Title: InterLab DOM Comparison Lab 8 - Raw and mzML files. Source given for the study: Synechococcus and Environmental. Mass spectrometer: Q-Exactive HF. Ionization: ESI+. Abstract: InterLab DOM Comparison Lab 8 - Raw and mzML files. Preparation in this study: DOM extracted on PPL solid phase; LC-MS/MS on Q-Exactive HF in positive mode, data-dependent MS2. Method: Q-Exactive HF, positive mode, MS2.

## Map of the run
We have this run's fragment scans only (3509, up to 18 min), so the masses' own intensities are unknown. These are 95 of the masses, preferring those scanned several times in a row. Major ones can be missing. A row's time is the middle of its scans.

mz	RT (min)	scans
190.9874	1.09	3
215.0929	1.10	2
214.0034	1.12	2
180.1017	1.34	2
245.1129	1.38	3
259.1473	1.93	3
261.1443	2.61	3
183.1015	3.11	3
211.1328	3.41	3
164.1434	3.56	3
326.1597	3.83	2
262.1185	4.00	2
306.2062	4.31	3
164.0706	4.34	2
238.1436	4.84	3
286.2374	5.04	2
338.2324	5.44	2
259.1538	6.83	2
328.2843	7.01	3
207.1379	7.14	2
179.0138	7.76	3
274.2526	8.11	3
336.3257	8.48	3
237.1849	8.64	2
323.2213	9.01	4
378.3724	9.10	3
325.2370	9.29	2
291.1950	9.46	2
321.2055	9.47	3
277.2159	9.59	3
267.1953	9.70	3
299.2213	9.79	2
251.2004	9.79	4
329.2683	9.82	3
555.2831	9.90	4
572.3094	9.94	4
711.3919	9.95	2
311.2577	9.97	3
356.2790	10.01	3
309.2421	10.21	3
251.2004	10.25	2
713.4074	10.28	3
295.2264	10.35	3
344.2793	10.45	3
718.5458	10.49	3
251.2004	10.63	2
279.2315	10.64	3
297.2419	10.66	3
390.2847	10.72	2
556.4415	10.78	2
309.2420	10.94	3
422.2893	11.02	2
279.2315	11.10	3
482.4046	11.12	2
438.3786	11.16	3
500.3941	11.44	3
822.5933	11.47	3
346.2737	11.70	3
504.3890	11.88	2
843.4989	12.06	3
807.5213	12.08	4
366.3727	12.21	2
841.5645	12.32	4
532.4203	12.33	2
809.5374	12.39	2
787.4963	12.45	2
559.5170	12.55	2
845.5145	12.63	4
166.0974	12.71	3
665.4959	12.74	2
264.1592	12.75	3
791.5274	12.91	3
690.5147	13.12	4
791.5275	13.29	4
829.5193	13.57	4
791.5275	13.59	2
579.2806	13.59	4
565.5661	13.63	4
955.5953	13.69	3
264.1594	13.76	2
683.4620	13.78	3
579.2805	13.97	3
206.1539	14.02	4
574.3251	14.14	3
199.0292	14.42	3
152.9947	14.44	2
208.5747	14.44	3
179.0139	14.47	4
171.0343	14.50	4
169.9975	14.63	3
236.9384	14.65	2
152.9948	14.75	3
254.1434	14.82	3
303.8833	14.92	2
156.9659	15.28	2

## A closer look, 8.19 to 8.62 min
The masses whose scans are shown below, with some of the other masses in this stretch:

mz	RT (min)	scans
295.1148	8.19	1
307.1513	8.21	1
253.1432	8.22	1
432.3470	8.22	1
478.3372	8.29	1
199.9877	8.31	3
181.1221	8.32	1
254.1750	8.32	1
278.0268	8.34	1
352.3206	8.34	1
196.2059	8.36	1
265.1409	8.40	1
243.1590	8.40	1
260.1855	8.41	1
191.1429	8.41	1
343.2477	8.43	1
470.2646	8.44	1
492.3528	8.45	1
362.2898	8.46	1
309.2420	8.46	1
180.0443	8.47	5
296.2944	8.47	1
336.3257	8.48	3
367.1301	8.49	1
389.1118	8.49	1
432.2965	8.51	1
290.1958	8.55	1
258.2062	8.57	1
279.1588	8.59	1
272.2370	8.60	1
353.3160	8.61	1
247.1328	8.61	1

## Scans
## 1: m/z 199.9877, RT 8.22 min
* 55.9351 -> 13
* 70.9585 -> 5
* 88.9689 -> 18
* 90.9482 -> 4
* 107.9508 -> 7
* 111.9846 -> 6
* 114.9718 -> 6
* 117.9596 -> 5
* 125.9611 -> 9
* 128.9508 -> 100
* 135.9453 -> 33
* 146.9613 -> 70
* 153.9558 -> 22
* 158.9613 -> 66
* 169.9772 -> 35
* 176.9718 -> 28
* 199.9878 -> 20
Likely inorganic or metal-containing ion.

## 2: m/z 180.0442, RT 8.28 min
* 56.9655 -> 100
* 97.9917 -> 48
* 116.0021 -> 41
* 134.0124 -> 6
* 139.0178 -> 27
Probably not a sample metabolite as such: calcium adduct ion, CaC6H10N3O+.

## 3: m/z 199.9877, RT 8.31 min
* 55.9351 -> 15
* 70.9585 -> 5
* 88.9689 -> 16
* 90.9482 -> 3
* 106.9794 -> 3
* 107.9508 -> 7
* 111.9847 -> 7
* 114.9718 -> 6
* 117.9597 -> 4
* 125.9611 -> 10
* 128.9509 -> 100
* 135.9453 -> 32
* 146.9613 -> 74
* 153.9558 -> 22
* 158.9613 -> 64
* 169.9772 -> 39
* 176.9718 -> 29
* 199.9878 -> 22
Likely inorganic or metal-containing ion.

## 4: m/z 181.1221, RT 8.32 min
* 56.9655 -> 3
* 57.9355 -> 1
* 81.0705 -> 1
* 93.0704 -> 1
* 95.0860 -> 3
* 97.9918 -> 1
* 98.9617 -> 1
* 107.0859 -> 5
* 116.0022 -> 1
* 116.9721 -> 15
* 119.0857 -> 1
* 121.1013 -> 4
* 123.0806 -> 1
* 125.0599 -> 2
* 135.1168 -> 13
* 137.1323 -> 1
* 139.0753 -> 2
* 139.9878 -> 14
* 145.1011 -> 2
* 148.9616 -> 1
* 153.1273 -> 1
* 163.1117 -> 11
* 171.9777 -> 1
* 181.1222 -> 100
Ion formula C11H17O2+; adduct and structure open.
Assigned peaks:
  81.0705 C6H9+
  93.0704 C7H9+ (loss of C4H8O2)
  95.0860 C7H11+ (loss of C4H6O2)
  107.0859 C8H11+ (loss of C3H6O2)
  121.1013 C9H13+ (loss of C2H4O2)
  123.0806 C8H11O+ (loss of C3H6O)
  125.0599 C7H9O2+ (loss of C4H8)
  135.1168 C10H15+ (loss of CH2O2)
  139.0753 C8H11O2+ (loss of C3H6)
  145.1011 C11H13+ (loss of 2 H2O)
  153.1273 C10H17O+ (loss of CO)
  163.1117 C11H15O+ (loss of H2O)
  181.1222 C11H17O2+ precursor

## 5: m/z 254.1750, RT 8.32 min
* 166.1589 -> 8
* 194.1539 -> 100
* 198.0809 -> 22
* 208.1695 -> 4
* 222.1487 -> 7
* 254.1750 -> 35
Ion formula C14H24NO3+; adduct and structure open.
Assigned peaks:
  166.1589 C11H20N+ (loss of C3H4O3)
  194.1539 C12H20NO+ (loss of C2H4O2)
  208.1695 C13H22NO+ (loss of CH2O2)
  222.1487 C13H20NO2+ (loss of CH4O)
  254.1750 C14H24NO3+ precursor

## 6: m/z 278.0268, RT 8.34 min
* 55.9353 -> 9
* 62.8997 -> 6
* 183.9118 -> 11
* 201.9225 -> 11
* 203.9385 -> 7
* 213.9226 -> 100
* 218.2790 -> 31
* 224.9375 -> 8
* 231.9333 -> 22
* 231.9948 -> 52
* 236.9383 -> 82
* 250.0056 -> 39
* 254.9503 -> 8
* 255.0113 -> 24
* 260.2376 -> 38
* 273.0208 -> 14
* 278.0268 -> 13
Likely inorganic or metal-containing ion.

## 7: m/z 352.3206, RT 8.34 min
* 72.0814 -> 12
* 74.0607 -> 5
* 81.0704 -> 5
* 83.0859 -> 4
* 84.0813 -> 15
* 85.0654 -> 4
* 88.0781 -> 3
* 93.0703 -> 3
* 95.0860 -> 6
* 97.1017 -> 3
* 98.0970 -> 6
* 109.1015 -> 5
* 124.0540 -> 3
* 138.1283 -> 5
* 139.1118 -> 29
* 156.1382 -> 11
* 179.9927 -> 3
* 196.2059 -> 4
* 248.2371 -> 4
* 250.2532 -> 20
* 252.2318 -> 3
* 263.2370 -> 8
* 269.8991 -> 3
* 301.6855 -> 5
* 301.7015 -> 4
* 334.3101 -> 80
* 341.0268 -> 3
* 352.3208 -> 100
Ion formula C22H42NO2+; adduct and structure open.
Assigned peaks:
  72.0814 C4H10N+
  74.0607 C3H8NO+
  81.0704 C6H9+
  83.0859 C6H11+
  84.0813 C5H10N+
  85.0654 C5H9O+
  95.0860 C7H11+
  98.0970 C6H12N+
  109.1015 C8H13+
  138.1283 C9H16N+
  139.1118 C9H15O+
  156.1382 C9H18NO+
  196.2059 C13H26N+
  248.2371 C17H30N+
  250.2532 C17H32N+
  263.2370 C18H31O+ (loss of C4H11NO)
  334.3101 C22H40NO+ (loss of H2O)
  352.3208 C22H42NO2+ precursor

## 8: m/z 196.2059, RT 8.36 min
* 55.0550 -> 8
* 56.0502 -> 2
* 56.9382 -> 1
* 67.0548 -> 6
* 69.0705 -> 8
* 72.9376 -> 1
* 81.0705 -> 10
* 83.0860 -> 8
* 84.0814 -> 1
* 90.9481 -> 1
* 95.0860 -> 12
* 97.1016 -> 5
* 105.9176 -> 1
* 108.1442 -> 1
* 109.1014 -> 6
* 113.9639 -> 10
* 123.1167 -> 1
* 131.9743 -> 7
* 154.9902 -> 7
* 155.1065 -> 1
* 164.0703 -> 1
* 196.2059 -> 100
Ion formula C13H26N+; adduct and structure open.
Assigned peaks:
  55.0550 C4H7+
  56.0502 C3H6N+
  67.0548 C5H7+
  69.0705 C5H9+
  81.0705 C6H9+
  83.0860 C6H11+
  84.0814 C5H10N+
  95.0860 C7H11+
  97.1016 C7H13+ (loss of C6H13N)
  109.1014 C8H13+ (loss of C5H13N)
  123.1167 C9H15+ (loss of C4H11N)
  196.2059 C13H26N+ precursor

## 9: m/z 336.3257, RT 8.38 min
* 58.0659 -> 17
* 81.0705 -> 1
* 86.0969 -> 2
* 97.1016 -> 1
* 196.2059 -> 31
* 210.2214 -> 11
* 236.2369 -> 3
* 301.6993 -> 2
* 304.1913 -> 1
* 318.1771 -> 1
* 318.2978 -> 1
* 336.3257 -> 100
Ion formula C22H42NO+; adduct and structure open.
Assigned peaks:
  58.0659 C3H8N+
  86.0969 C5H12N+
  97.1016 C7H13+
  196.2059 C13H26N+
  210.2214 C14H28N+
  236.2369 C16H30N+
  336.3257 C22H42NO+ precursor

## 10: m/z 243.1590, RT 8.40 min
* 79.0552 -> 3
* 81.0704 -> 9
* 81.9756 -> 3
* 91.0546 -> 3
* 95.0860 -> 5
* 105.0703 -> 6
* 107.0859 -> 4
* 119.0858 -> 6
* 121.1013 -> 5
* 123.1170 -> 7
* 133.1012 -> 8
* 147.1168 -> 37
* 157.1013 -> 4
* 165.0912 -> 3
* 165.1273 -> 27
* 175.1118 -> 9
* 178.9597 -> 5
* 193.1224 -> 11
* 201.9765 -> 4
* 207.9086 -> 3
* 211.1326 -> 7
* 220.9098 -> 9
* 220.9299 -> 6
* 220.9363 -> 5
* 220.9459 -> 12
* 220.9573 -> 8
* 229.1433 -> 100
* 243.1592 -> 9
Tentatively the lipid FA 12:2;O2 methyl ester (C13H22O4, [M+H]+).
Assigned peaks:
  81.0704 C6H9+
  95.0860 C7H11+
  105.0703 C8H9+
  119.0858 C9H11+
  121.1013 C9H13+
  123.1170 C9H15+
  133.1012 C10H13+
  147.1168 C11H15+
  165.1273 C11H17O+ (loss of C2H6O3)
  175.1118 C12H15O+
  193.1224 C12H17O2+
  211.1326 C12H19O3+ (loss of CH4O)
  229.1433 C12H21O4+ (loss of CH2)
  243.1592 C13H23O4+ precursor

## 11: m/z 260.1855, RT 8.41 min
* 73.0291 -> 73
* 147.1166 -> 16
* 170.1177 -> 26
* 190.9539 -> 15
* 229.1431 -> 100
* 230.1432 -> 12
Appears at about the same time as scan 10, and the two masses fit one molecule, C13H22O4, as [M+H]+ there and [M+NH4]+ here. That would make the ion C13H26NO4+.
Assigned peaks:
  73.0291 C3H5O2+
  147.1166 C11H15+
  170.1177 C9H16NO2+ (loss of C4H10O2)
  229.1431 C12H21O4+ (loss of CH5N)

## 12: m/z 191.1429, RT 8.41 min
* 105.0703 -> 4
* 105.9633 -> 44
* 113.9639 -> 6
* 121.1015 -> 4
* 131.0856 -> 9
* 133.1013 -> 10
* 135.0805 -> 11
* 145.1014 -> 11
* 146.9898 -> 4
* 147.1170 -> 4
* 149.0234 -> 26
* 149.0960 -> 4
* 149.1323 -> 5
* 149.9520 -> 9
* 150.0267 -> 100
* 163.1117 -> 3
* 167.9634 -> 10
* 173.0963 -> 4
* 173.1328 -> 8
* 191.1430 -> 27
Tentative composition C13H19O+. Some main peaks are unassigned, so the spectrum may be mixed.

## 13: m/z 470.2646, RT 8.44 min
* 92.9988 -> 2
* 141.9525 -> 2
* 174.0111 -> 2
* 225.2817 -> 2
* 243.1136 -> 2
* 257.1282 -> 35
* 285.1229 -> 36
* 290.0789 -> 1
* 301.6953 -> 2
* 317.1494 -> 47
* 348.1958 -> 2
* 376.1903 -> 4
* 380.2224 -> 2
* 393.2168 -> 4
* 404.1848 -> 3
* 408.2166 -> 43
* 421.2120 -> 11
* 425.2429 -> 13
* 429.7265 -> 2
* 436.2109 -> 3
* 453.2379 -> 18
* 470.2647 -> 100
Ion formula C26H36N3O5+; adduct and structure open.
Assigned peaks:
  257.1282 C15H17N2O2+
  285.1229 C16H17N2O3+
  317.1494 C17H21N2O4+
  348.1958 C23H26NO2+
  376.1903 C24H26NO3+
  393.2168 C24H29N2O3+ (loss of C2H7NO2)
  408.2166 C25H30NO4+ (loss of CH6N2O)
  421.2120 C25H29N2O4+
  470.2647 C26H36N3O5+ precursor

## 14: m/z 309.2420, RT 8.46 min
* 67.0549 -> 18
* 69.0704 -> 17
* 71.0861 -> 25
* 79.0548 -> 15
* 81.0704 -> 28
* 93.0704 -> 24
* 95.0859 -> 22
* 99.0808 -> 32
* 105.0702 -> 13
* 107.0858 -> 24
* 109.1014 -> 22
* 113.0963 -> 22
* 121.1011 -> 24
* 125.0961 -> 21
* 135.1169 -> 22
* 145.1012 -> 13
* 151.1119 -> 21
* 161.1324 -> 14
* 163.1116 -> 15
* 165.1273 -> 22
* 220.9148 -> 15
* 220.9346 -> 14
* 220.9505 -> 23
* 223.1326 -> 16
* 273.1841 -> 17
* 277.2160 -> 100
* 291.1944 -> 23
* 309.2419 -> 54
Ion formula C19H33O3+; adduct and structure open.
Assigned peaks:
  67.0549 C5H7+
  69.0704 C5H9+
  71.0861 C5H11+
  79.0548 C6H7+
  81.0704 C6H9+
  93.0704 C7H9+
  95.0859 C7H11+
  99.0808 C6H11O+
  105.0702 C8H9+
  107.0858 C8H11+
  109.1014 C8H13+
  113.0963 C7H13O+
  121.1011 C9H13+
  125.0961 C8H13O+
  135.1169 C10H15+
  145.1012 C11H13+
  151.1119 C10H15O+
  161.1324 C12H17+
  163.1116 C11H15O+
  165.1273 C11H17O+
  223.1326 C13H19O3+ (loss of C6H14)
  277.2160 C18H29O2+ (loss of CH4O)
  309.2419 C19H33O3+ precursor

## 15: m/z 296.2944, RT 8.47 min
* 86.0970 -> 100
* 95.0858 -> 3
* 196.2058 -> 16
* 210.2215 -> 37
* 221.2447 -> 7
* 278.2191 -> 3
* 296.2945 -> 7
Likely formula C19H37NO ([M+H]+, ion C19H38NO+).
Assigned peaks:
  86.0970 C5H12N+
  196.2058 C13H26N+
  210.2215 C14H28N+ (loss of C5H10O)
  296.2945 C19H38NO+ precursor

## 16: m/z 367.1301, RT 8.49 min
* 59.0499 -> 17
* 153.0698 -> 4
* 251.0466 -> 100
Likely formula C18H23O6P ([M+H]+, ion C18H24O6P+). Likely class: Organic phosphoric acids and derivatives.
Assigned peaks:
  59.0499 C3H7O+
  251.0466 C12H12O4P+

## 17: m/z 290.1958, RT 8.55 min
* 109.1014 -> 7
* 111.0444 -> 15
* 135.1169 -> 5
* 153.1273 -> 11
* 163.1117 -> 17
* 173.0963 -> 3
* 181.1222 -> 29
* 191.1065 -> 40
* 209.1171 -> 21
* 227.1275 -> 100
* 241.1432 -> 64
Likely formula C14H24O5 ([M+NH4]+, ion C14H28NO5+).
Assigned peaks:
  109.1014 C8H13+
  111.0444 C6H7O2+
  135.1169 C10H15+
  153.1273 C10H17O+
  163.1117 C11H15O+
  181.1222 C11H17O2+
  191.1065 C12H15O2+
  209.1171 C12H17O3+
  227.1275 C12H19O4+
  241.1432 C13H21O4+

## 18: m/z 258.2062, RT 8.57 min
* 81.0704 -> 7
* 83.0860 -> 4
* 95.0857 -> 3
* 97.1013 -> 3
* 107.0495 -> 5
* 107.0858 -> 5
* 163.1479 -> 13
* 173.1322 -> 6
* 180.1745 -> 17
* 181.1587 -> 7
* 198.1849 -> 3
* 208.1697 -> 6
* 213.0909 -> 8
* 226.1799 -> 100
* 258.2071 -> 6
Likely formula C14H27NO3 ([M+H]+, ion C14H28NO3+). Likely class: Fatty Acyls.
Ranked candidates for C14H27NO3 [M+H]+:
  9% COC(=O)CCCCCCCCCCCC(N)=O (in silico)
  3% 14-amino-14-oxotetradecanoic acid, NC(=O)CCCCCCCCCCCCC(=O)O (in silico)
  88% not listed
Assigned peaks:
  81.0704 C6H9+
  107.0495 C7H7O+
  107.0858 C8H11+
  163.1479 C12H19+
  173.1322 C13H17+
  180.1745 C12H22N+ (loss of C2H6O3)
  181.1587 C12H21O+ (loss of C2H7NO2)
  208.1697 C13H22NO+
  226.1799 C13H24NO2+ (loss of CH4O)
  258.2071 C14H28NO3+ precursor

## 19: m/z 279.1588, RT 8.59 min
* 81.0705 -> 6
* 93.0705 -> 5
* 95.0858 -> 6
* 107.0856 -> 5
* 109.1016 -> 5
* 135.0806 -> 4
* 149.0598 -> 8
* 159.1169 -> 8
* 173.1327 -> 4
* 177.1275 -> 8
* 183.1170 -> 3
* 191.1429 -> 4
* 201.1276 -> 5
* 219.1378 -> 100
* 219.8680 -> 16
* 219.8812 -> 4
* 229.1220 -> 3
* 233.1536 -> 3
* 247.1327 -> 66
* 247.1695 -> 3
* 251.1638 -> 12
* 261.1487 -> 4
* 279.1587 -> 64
Likely formula C16H22O4 ([M+H]+, ion C16H23O4+).
Assigned peaks:
  81.0705 C6H9+
  93.0705 C7H9+
  95.0858 C7H11+
  107.0856 C8H11+
  109.1016 C8H13+
  135.0806 C9H11O+
  149.0598 C9H9O2+
  159.1169 C12H15+
  173.1327 C13H17+
  177.1275 C12H17O+
  201.1276 C14H17O+ (loss of C2H6O3)
  219.1378 C14H19O2+ (loss of C2H4O2)
  247.1327 C15H19O3+ (loss of CH4O)
  251.1638 C15H23O3+ (loss of CO)
  279.1587 C16H23O4+ precursor

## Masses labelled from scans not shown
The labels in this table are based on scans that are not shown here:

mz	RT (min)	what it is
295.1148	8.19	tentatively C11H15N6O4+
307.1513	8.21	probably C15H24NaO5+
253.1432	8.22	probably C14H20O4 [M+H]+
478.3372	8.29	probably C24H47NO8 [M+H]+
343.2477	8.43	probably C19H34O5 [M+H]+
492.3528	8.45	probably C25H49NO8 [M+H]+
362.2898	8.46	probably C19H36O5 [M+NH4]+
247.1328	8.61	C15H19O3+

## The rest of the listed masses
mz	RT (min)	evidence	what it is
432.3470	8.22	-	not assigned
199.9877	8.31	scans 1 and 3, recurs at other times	probably an inorganic or metal-containing ion (perhaps background, or a peak's tail)
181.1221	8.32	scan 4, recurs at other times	C11H17O2+ (perhaps background, or a peak's tail)
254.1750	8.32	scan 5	C14H24NO3+
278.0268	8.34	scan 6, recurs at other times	probably an inorganic or metal-containing ion (perhaps background, or a peak's tail)
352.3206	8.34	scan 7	C22H42NO2+
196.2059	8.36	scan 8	C13H26N+
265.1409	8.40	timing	probably [M+Na]+ of the molecule that gives 243.1590 (tentatively FA 12:2;O2 methyl ester)
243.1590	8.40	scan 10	tentatively FA 12:2;O2 methyl ester, C13H22O4 [M+H]+
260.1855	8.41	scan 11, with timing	probably [M+NH4]+ of the molecule that gives 243.1590 (tentatively FA 12:2;O2 methyl ester)
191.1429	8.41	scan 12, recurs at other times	tentatively C13H19O+ (the spectrum may be mixed) (perhaps background, or a peak's tail)
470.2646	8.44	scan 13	C26H36N3O5+
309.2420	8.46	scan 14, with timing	probably [M+H-2H2O]+ of the molecule that gives 362.2898 (C19H36O5)
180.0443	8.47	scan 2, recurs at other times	probably a calcium adduct ion (perhaps background, or a peak's tail)
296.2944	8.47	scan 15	probably C19H37NO [M+H]+
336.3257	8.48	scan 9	C22H42NO+
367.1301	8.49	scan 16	probably C18H23O6P [M+H]+
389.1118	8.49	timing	probably [M+Na]+ of the molecule that gives 367.1301 (C18H23O6P)
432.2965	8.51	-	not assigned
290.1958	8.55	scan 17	probably C14H24O5 [M+NH4]+
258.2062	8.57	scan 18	probably C14H27NO3 [M+H]+
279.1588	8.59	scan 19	probably C16H22O4 [M+H]+
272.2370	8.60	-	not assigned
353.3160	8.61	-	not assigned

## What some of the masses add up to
- At 8.40 min, 3 masses probably come from one molecule, tentatively FA 12:2;O2 methyl ester (C13H22O4): 243.1590 [M+H]+, 265.1409 [M+Na]+ and 260.1855 [M+NH4]+.
- At 8.46 min, 2 masses probably come from one molecule, C19H36O5: 362.2898 [M+NH4]+ and 309.2420 [M+H-2H2O]+.
- At 8.49 min, 2 masses probably come from one molecule, C18H23O6P: 367.1301 [M+H]+ and 389.1118 [M+Na]+.